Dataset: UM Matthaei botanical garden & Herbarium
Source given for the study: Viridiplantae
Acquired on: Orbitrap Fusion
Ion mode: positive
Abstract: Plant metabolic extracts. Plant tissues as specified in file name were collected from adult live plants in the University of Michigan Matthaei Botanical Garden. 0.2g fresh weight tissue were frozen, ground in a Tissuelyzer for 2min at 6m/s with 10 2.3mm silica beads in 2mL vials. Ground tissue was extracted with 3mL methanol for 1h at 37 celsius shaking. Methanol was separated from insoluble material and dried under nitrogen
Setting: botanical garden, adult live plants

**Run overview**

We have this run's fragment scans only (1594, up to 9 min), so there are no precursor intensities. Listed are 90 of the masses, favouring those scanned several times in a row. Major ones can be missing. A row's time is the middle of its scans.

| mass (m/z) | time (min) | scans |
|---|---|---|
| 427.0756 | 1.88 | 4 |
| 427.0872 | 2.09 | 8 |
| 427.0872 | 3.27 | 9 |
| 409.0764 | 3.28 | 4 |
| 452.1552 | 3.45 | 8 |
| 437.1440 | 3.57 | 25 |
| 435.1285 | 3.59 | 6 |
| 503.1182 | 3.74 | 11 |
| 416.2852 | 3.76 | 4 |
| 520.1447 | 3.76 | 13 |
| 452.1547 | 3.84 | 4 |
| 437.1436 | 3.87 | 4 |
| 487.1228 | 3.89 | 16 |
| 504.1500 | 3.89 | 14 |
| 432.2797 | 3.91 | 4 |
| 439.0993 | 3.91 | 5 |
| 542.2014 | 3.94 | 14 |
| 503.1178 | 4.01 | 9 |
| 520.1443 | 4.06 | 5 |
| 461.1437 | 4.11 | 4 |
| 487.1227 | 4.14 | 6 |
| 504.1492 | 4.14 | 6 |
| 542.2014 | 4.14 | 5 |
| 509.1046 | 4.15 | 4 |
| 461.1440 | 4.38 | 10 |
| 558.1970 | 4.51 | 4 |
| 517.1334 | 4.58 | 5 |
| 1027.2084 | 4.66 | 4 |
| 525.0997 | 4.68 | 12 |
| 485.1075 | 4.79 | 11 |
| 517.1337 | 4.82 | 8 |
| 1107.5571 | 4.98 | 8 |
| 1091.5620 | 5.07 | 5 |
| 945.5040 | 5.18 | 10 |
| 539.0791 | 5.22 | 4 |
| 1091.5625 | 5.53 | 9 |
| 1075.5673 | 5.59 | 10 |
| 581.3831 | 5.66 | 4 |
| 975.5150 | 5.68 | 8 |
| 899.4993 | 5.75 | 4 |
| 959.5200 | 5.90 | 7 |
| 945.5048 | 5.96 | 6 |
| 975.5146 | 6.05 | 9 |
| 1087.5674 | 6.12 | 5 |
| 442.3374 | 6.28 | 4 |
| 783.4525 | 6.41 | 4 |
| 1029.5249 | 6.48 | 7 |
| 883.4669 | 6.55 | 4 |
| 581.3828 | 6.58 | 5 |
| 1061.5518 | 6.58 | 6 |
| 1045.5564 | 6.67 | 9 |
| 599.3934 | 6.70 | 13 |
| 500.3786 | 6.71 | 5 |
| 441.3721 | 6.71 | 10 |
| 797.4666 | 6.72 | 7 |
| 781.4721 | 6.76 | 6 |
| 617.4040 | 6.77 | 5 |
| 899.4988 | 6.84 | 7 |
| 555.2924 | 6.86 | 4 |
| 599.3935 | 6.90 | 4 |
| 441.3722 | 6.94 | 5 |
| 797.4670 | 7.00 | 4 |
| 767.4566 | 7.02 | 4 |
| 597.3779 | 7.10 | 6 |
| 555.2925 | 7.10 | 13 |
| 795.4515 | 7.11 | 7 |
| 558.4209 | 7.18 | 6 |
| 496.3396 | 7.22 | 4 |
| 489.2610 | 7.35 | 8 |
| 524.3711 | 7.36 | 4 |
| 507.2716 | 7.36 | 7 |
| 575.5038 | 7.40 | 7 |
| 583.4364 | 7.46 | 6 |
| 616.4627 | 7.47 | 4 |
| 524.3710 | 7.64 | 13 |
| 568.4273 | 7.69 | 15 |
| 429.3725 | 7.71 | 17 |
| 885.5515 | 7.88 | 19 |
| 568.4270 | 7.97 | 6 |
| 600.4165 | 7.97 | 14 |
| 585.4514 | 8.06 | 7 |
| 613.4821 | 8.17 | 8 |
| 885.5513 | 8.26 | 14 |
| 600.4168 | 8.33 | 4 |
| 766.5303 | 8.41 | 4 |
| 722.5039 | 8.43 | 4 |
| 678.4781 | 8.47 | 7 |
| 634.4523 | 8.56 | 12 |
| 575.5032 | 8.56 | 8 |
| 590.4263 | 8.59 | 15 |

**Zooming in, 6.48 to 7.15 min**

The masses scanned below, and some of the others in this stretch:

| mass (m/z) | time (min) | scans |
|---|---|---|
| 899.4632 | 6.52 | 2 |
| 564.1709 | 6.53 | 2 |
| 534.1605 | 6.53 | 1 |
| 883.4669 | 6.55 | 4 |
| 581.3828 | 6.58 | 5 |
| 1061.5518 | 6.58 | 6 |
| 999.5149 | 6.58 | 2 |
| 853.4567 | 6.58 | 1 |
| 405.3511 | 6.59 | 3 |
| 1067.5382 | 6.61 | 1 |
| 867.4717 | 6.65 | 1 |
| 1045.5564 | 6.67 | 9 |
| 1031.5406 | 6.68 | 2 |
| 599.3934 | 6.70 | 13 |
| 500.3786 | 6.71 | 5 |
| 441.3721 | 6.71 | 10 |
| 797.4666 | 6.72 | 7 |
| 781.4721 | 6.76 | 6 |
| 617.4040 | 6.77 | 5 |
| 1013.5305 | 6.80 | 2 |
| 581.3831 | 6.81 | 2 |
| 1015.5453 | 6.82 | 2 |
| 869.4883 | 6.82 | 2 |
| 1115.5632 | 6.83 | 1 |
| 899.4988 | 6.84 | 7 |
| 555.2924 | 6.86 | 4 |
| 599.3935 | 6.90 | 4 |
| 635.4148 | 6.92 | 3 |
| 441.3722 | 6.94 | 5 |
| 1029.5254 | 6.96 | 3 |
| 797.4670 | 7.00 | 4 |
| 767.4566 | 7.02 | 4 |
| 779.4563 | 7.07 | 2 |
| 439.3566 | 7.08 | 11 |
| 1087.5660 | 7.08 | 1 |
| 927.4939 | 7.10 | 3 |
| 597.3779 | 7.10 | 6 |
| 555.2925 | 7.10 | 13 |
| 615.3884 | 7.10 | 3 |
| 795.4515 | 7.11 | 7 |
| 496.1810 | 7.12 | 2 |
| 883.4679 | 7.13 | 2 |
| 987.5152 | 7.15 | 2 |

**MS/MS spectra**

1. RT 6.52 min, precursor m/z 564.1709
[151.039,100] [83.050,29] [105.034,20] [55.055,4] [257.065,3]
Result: Ion C26H30NO13+, likely [M+NH4]+ of C26H26O13; structure open.
Peak formulas, by exact mass:
  151.039 C8H7O3+
  105.034 C7H5O+
  83.050 C5H7O+

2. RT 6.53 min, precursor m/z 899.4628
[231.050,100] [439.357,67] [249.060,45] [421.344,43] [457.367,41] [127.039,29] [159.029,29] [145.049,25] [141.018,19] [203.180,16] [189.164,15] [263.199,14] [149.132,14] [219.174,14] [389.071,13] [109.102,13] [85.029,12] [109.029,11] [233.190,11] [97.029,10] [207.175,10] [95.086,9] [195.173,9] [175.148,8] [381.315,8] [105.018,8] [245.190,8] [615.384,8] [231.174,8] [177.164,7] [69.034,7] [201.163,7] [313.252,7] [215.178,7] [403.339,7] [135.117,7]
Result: Ion C45H71O18+, likely [M+H]+ of C45H70O18; structure open.
Peak formulas, by exact mass:
  457.367 C30H49O3+
  439.357 C30H47O2+
  389.071 C15H17O12+
  381.315 C27H41O+
  313.252 C22H33O+
  249.060 C9H13O8+
  245.190 C17H25O+
  233.190 C16H25O+
  231.174 C16H23O+
  231.050 C9H11O7+
  219.174 C15H23O+
  207.175 C14H23O+
  195.173 C13H23O+
  159.029 C6H7O5+
  145.049 C6H9O4+
  141.018 C6H5O4+
  127.039 C6H7O3+
  109.102 C8H13+
  109.029 C6H5O2+
  105.018 C3H5O4+
  97.029 C5H5O2+
  95.086 C7H11+
  85.029 C4H5O2+
  69.034 C4H5O+

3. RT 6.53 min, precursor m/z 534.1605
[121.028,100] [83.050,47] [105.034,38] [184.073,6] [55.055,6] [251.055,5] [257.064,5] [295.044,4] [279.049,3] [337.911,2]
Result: Ion C25H28NO12+, likely [M+NH4]+ of C25H24O12; structure open.
Peak formulas, by exact mass:
  295.044 C13H11O8+
  251.055 C12H11O6+
  121.028 C7H5O2+
  105.034 C7H5O+
  83.050 C5H7O+
  55.055 C4H7+

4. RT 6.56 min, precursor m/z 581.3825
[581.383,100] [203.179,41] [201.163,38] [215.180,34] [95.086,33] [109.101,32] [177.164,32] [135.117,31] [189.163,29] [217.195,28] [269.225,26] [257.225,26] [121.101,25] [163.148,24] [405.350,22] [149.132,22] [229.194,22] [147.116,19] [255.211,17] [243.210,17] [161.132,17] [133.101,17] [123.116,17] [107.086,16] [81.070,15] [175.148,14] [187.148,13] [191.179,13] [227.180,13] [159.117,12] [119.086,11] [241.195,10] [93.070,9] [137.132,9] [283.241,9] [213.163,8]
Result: Best ion formula, uncertain: C36H53O6+.
Peak formulas, by exact mass:
  581.383 precursor
  269.225 C20H29+
  255.211 C19H27+
  241.195 C18H25+
  229.194 C17H25+
  227.180 C17H23+
  217.195 C16H25+
  215.180 C16H23+
  191.179 C14H23+
  187.148 C14H19+
  163.148 C12H19+
  159.117 C12H15+
  147.116 C11H15+
  137.132 C10H17+
  133.101 C10H13+
  123.116 C9H15+
  121.101 C9H13+
  119.086 C9H11+
  109.101 C8H13+
  107.086 C8H11+
  95.086 C7H11+
  93.070 C7H9+
  81.070 C6H9+

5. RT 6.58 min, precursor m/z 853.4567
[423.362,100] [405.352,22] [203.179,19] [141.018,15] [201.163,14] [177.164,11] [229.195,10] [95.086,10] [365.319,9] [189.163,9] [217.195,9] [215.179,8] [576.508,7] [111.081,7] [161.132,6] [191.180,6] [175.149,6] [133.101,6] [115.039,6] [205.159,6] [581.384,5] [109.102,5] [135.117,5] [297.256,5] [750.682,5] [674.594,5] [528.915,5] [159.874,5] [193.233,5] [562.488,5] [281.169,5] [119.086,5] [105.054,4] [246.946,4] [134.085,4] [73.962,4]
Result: Ion formula C44H69O16+; adduct and structure open.
Peak formulas, by exact mass:
  581.384 C36H53O6+
  423.362 C30H47O+
  405.352 C30H45+
  365.319 C27H41+
  229.195 C17H25+
  217.195 C16H25+
  215.179 C16H23+
  205.159 C14H21O+
  191.180 C14H23+
  141.018 C6H5O4+
  133.101 C10H13+
  119.086 C9H11+
  115.039 C5H7O3+
  111.081 C7H11O+
  109.102 C8H13+
  105.054 C4H9O3+
  95.086 C7H11+

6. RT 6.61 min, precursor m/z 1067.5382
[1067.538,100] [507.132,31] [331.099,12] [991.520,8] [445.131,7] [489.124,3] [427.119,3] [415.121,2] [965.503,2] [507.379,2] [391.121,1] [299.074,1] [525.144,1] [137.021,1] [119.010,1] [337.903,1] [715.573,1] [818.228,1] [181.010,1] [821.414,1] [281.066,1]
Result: Ion C52H84NaO21+, likely [M+Na]+ of C52H84O21; structure open.
Peak formulas, by exact mass:
  1067.538 precursor
  991.520 C50H80NaO18+ (loss of C2H4O3)
  507.379 C32H52NaO3+
  507.132 C18H28NaO15+
  445.131 C17H26NaO12+
  427.119 C17H24NaO11+
  415.121 C16H24NaO11+
  391.121 C14H24NaO11+
  331.099 C12H20NaO9+

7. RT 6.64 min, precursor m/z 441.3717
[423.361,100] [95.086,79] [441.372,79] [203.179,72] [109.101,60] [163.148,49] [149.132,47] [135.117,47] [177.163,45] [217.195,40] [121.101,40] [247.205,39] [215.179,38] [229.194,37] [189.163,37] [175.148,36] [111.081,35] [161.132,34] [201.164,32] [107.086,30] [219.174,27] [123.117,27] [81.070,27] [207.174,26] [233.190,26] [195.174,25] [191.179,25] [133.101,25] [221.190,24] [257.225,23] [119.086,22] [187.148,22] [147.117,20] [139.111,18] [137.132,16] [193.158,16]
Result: Ion formula C30H49O2+; adduct and structure open. Likely class: Prenol lipids.
Peak formulas, by exact mass:
  441.372 precursor
  423.361 C30H47O+ (loss of H2O)
  257.225 C19H29+
  247.205 C17H27O+
  233.190 C16H25O+
  229.194 C17H25+
  221.190 C15H25O+
  219.174 C15H23O+
  217.195 C16H25+
  215.179 C16H23+
  207.174 C14H23O+
  195.174 C13H23O+
  193.158 C13H21O+
  191.179 C14H23+
  187.148 C14H19+
  163.148 C12H19+
  147.117 C11H15+
  139.111 C9H15O+
  137.132 C10H17+
  133.101 C10H13+
  123.117 C9H15+
  121.101 C9H13+
  119.086 C9H11+
  111.081 C7H11O+
  109.101 C8H13+
  107.086 C8H11+
  95.086 C7H11+
  81.070 C6H9+

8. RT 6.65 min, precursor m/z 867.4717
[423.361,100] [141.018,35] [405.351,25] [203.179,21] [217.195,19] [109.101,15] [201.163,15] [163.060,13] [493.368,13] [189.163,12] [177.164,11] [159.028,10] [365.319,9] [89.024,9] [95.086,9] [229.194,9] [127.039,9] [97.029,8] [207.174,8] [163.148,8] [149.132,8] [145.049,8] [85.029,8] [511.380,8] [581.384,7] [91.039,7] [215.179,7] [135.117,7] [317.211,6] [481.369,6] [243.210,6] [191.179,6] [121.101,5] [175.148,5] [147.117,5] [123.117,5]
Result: Ion formula C45H71O16+; adduct and structure open.
Peak formulas, by exact mass:
  581.384 C36H53O6+
  511.380 C33H51O4+
  493.368 C33H49O3+
  481.369 C32H49O3+
  423.361 C30H47O+
  405.351 C30H45+
  317.211 C20H29O3+
  243.210 C18H27+
  229.194 C17H25+
  217.195 C16H25+
  215.179 C16H23+
  207.174 C14H23O+
  191.179 C14H23+
  163.148 C12H19+
  163.060 C6H11O5+
  159.028 C6H7O5+
  147.117 C11H15+
  145.049 C6H9O4+
  141.018 C6H5O4+
  127.039 C6H7O3+
  123.117 C9H15+
  121.101 C9H13+
  109.101 C8H13+
  97.029 C5H5O2+
  95.086 C7H11+
  91.039 C3H7O3+
  89.024 C3H5O3+
  85.029 C4H5O2+

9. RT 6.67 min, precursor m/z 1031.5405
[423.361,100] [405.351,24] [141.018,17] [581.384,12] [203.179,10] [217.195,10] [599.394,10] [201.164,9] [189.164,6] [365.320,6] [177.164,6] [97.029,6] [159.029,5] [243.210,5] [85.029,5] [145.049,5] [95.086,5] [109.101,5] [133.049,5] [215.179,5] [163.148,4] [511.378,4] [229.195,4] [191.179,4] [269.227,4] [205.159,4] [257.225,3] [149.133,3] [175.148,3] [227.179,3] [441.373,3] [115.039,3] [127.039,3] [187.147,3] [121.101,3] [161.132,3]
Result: Ion C51H83O21+, likely [M+H]+ of C51H82O21; structure open.
Peak formulas, by exact mass:
  599.394 C36H55O7+
  581.384 C36H53O6+
  511.378 C33H51O4+
  423.361 C30H47O+
  405.351 C30H45+
  365.320 C27H41+
  243.210 C18H27+
  217.195 C16H25+
  215.179 C16H23+
  163.148 C12H19+
  159.029 C6H7O5+
  145.049 C6H9O4+
  141.018 C6H5O4+
  133.049 C5H9O4+
  109.101 C8H13+
  97.029 C5H5O2+
  95.086 C7H11+
  85.029 C4H5O2+

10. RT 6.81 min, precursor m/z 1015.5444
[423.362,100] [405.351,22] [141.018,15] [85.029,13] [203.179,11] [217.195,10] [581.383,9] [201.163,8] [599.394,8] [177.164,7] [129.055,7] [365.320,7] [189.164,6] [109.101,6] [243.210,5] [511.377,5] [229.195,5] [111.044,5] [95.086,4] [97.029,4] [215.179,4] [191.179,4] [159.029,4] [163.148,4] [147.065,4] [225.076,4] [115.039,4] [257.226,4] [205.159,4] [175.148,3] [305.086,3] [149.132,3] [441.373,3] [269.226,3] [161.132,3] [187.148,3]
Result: Ion formula C51H83O20+; adduct and structure open.
Peak formulas, by exact mass:
  599.394 C36H55O7+
  581.383 C36H53O6+
  511.377 C33H51O4+
  423.362 C30H47O+
  405.351 C30H45+
  365.320 C27H41+
  243.210 C18H27+
  229.195 C17H25+
  217.195 C16H25+
  215.179 C16H23+
  141.018 C6H5O4+
  129.055 C6H9O3+
  111.044 C6H7O2+
  109.101 C8H13+
  97.029 C5H5O2+
  95.086 C7H11+
  85.029 C4H5O2+

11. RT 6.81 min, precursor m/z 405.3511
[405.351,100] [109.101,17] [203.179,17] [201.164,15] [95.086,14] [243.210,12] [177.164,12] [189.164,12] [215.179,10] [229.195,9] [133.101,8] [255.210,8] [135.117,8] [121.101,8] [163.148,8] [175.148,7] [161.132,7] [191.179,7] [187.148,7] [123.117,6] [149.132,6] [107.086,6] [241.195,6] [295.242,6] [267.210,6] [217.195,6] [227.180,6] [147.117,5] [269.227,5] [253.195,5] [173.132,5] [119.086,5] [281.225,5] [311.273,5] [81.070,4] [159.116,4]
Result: Ion formula C30H45+; adduct and structure open. Possibly formed in the source.
Peak formulas, by exact mass:
  405.351 precursor
  311.273 C23H35+ (loss of C7H10)
  295.242 C22H31+
  281.225 C21H29+
  269.227 C20H29+
  267.210 C20H27+
  255.210 C19H27+
  253.195 C19H25+
  243.210 C18H27+
  241.195 C18H25+
  229.195 C17H25+
  227.180 C17H23+
  217.195 C16H25+
  215.179 C16H23+
  191.179 C14H23+
  187.148 C14H19+
  173.132 C13H17+
  163.148 C12H19+
  159.116 C12H15+
  147.117 C11H15+
  133.101 C10H13+
  123.117 C9H15+
  121.101 C9H13+
  119.086 C9H11+
  109.101 C8H13+
  107.086 C8H11+
  95.086 C7H11+
  81.070 C6H9+

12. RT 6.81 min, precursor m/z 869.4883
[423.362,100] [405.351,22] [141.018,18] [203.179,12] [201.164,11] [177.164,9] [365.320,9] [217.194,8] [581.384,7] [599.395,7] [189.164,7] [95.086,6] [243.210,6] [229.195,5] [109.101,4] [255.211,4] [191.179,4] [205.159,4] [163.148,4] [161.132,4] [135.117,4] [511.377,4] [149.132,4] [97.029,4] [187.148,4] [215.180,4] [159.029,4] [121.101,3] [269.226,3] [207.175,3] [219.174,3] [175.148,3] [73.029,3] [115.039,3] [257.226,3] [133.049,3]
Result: Ion C45H73O16+, likely [M+H]+ of C45H72O16; structure open.
Peak formulas, by exact mass:
  599.395 C36H55O7+
  581.384 C36H53O6+
  511.377 C33H51O4+
  423.362 C30H47O+
  405.351 C30H45+
  365.320 C27H41+
  255.211 C19H27+
  243.210 C18H27+
  229.195 C17H25+
  217.194 C16H25+
  205.159 C14H21O+
  191.179 C14H23+
  163.148 C12H19+
  141.018 C6H5O4+
  109.101 C8H13+
  95.086 C7H11+

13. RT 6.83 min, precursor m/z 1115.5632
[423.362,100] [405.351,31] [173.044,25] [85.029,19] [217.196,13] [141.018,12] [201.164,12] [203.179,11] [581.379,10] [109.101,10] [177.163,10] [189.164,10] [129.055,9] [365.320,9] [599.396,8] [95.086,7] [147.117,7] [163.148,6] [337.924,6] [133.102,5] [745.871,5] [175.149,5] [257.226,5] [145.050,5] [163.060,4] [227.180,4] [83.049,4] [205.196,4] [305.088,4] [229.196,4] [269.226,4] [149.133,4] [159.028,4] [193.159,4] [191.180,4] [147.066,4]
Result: Ion formula C55H87O23+; adduct and structure open.
Peak formulas, by exact mass:
  423.362 C30H47O+
  405.351 C30H45+
  365.320 C27H41+
  269.226 C20H29+
  257.226 C19H29+
  229.196 C17H25+
  227.180 C17H23+
  217.196 C16H25+
  205.196 C15H25+
  173.044 C7H9O5+
  163.148 C12H19+
  163.060 C6H11O5+
  159.028 C6H7O5+
  147.117 C11H15+
  145.050 C6H9O4+
  141.018 C6H5O4+
  133.102 C10H13+
  129.055 C6H9O3+
  109.101 C8H13+
  95.086 C7H11+
  85.029 C4H5O2+
  83.049 C5H7O+

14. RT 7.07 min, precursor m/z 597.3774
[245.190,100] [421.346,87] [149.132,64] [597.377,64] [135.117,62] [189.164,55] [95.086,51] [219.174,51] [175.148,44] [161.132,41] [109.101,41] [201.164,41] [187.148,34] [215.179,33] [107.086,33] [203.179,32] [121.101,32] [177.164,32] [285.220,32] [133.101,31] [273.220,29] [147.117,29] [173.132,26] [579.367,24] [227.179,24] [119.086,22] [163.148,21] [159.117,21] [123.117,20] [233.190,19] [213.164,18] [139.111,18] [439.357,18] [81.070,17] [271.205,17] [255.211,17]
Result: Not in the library, but it fragments like a known compound (CC(=O)OCC1(C)C(OC(C)=O)CCC2(C)CC3CCC4C(=CC(=O)C5C(C)(C)C(OC(C)=O)CCC45C)CC3(C)CC21) offset by -2.0157 = -H2. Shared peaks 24, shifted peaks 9. Formula C36H52O7, [M+H]+. Treat the relationship as a lead only.
Peak formulas, by exact mass:
  597.377 precursor
  579.367 C36H51O6+ (loss of H2O)
  421.346 C30H45O+
  255.211 C19H27+
  245.190 C17H25O+
  227.179 C17H23+
  219.174 C15H23O+
  215.179 C16H23+
  213.164 C16H21+
  187.148 C14H19+
  173.132 C13H17+
  163.148 C12H19+
  159.117 C12H15+
  147.117 C11H15+
  133.101 C10H13+
  123.117 C9H15+
  121.101 C9H13+
  119.086 C9H11+
  109.101 C8H13+
  107.086 C8H11+
  95.086 C7H11+
  81.070 C6H9+

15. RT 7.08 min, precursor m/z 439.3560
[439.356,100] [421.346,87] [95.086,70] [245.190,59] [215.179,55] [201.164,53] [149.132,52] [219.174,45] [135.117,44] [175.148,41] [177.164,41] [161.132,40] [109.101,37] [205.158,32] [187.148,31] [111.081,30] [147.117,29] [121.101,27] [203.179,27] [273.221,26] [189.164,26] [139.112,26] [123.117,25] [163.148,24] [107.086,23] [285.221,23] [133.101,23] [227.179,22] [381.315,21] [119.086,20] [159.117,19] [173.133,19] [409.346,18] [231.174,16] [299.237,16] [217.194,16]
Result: Ion formula C30H47O2+; adduct and structure open. Possibly formed in the source.
Peak formulas, by exact mass:
  439.356 precursor
  421.346 C30H45O+ (loss of H2O)
  409.346 C29H45O+ (loss of CH2O)
  381.315 C27H41O+ (loss of C3H6O)
  299.237 C21H31O+
  285.221 C20H29O+
  273.221 C19H29O+
  245.190 C17H25O+
  231.174 C16H23O+
  227.179 C17H23+
  219.174 C15H23O+
  217.194 C16H25+
  215.179 C16H23+
  205.158 C14H21O+
  187.148 C14H19+
  173.133 C13H17+
  163.148 C12H19+
  159.117 C12H15+
  147.117 C11H15+
  139.112 C9H15O+
  133.101 C10H13+
  123.117 C9H15+
  121.101 C9H13+
  119.086 C9H11+
  111.081 C7H11O+
  109.101 C8H13+
  107.086 C8H11+
  95.086 C7H11+

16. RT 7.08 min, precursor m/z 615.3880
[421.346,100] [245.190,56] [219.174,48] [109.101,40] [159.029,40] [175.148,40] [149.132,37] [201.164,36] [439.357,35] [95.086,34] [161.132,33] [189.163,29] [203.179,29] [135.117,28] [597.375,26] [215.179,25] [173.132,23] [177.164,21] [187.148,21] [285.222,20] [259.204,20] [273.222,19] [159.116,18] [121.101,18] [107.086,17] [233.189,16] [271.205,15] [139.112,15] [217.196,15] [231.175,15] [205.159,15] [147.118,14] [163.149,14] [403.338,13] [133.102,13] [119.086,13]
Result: Ion formula C36H55O8+; adduct and structure open.
Peak formulas, by exact mass:
  439.357 C30H47O2+
  421.346 C30H45O+
  285.222 C20H29O+
  273.222 C19H29O+
  271.205 C19H27O+
  245.190 C17H25O+
  233.189 C16H25O+
  231.175 C16H23O+
  219.174 C15H23O+
  217.196 C16H25+
  215.179 C16H23+
  205.159 C14H21O+
  187.148 C14H19+
  173.132 C13H17+
  163.149 C12H19+
  159.116 C12H15+
  159.029 C6H7O5+
  147.118 C11H15+
  139.112 C9H15O+
  133.102 C10H13+
  121.101 C9H13+
  119.086 C9H11+
  109.101 C8H13+
  107.086 C8H11+
  95.086 C7H11+

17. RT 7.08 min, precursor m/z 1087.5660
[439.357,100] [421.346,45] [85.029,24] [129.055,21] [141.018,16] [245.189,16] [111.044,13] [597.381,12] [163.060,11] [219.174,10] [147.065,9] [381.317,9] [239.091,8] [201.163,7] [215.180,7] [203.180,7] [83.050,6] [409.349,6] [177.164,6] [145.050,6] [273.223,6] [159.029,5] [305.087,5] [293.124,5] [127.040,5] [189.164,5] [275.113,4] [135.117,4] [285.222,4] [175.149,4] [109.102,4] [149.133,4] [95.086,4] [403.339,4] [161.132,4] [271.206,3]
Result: Ion C54H87O22+, likely [M+H]+ of C54H86O22; structure open. Likely class: Prenol lipids.
Peak formulas, by exact mass:
  439.357 C30H47O2+
  421.346 C30H45O+
  381.317 C27H41O+
  305.087 C12H17O9+
  293.124 C12H21O8+
  285.222 C20H29O+
  275.113 C12H19O7+
  245.189 C17H25O+
  239.091 C12H15O5+
  219.174 C15H23O+
  215.180 C16H23+
  163.060 C6H11O5+
  159.029 C6H7O5+
  147.065 C6H11O4+
  145.050 C6H9O4+
  141.018 C6H5O4+
  129.055 C6H9O3+
  127.040 C6H7O3+
  111.044 C6H7O2+
  85.029 C4H5O2+
  83.050 C5H7O+

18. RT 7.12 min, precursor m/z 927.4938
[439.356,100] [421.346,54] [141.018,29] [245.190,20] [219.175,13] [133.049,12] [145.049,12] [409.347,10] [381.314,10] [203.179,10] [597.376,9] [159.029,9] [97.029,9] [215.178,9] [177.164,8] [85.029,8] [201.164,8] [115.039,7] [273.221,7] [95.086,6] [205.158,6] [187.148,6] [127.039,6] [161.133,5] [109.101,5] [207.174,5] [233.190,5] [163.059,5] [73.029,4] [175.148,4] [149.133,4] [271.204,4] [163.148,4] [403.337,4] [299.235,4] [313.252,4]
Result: Ion C47H75O18+, likely [M+H]+ of C47H74O18; structure open.
Peak formulas, by exact mass:
  439.356 C30H47O2+
  421.346 C30H45O+
  409.347 C29H45O+
  403.337 C30H43+
  381.314 C27H41O+
  273.221 C19H29O+
  271.204 C19H27O+
  245.190 C17H25O+
  233.190 C16H25O+
  219.175 C15H23O+
  207.174 C14H23O+
  205.158 C14H21O+
  187.148 C14H19+
  163.148 C12H19+
  163.059 C6H11O5+
  159.029 C6H7O5+
  145.049 C6H9O4+
  141.018 C6H5O4+
  133.049 C5H9O4+
  127.039 C6H7O3+
  115.039 C5H7O3+
  109.101 C8H13+
  97.029 C5H5O2+
  95.086 C7H11+
  85.029 C4H5O2+
  73.029 C3H5O2+

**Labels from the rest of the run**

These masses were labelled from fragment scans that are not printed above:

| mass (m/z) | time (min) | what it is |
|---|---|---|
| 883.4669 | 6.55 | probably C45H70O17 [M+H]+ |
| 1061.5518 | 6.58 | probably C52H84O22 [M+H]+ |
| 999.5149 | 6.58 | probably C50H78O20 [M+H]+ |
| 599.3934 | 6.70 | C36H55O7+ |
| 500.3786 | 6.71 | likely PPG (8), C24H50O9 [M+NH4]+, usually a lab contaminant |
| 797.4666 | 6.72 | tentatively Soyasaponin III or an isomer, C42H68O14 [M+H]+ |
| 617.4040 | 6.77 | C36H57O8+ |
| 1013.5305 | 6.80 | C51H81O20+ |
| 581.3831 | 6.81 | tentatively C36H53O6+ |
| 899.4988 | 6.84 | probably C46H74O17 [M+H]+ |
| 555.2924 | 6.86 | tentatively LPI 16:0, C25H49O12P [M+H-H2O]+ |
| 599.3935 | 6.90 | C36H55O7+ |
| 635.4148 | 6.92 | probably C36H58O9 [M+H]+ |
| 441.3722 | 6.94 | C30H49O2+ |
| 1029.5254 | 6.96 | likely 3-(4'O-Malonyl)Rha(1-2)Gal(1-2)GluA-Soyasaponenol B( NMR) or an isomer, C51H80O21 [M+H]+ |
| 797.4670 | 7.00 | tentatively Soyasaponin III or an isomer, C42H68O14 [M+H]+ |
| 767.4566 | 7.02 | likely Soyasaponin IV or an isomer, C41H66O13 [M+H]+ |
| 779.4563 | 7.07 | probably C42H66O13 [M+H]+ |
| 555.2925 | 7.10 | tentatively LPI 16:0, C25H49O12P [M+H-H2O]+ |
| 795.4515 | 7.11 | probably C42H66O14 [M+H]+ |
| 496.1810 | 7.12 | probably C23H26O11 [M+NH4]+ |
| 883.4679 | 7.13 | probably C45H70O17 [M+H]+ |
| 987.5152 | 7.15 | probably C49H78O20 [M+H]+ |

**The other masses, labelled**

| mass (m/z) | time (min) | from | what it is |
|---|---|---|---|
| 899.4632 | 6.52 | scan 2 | probably C45H70O18 [M+H]+ |
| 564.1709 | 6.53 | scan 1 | probably C26H26O13 [M+NH4]+ |
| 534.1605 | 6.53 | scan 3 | probably C25H24O12 [M+NH4]+ |
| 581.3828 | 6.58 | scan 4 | tentatively C36H53O6+ |
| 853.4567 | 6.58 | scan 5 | C44H69O16+ |
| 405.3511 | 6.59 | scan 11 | C30H45+ |
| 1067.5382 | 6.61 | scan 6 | probably C52H84O21 [M+Na]+ |
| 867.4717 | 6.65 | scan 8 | C45H71O16+ |
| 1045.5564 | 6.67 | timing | probably [M+H]+ of the molecule that gives 1067.5382 (C52H84O21) |
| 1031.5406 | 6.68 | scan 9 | probably C51H82O21 [M+H]+ |
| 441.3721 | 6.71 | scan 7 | C30H49O2+ |
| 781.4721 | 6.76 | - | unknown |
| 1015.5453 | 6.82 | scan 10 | C51H83O20+ |
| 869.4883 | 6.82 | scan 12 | probably C45H72O16 [M+H]+ |
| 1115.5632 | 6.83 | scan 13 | C55H87O23+ |
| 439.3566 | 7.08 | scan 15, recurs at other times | C30H47O2+ (perhaps background, or a peak's tail) |
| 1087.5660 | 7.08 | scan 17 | probably C54H86O22 [M+H]+ |
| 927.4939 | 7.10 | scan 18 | probably C47H74O18 [M+H]+ |
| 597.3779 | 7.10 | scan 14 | probably C36H52O7 [M+H]+ |
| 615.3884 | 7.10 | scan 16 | C36H55O8+ |

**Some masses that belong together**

- At 6.61 min, 2 masses probably come from one molecule, C52H84O21: 1067.5382 [M+Na]+ and 1045.5564 [M+H]+.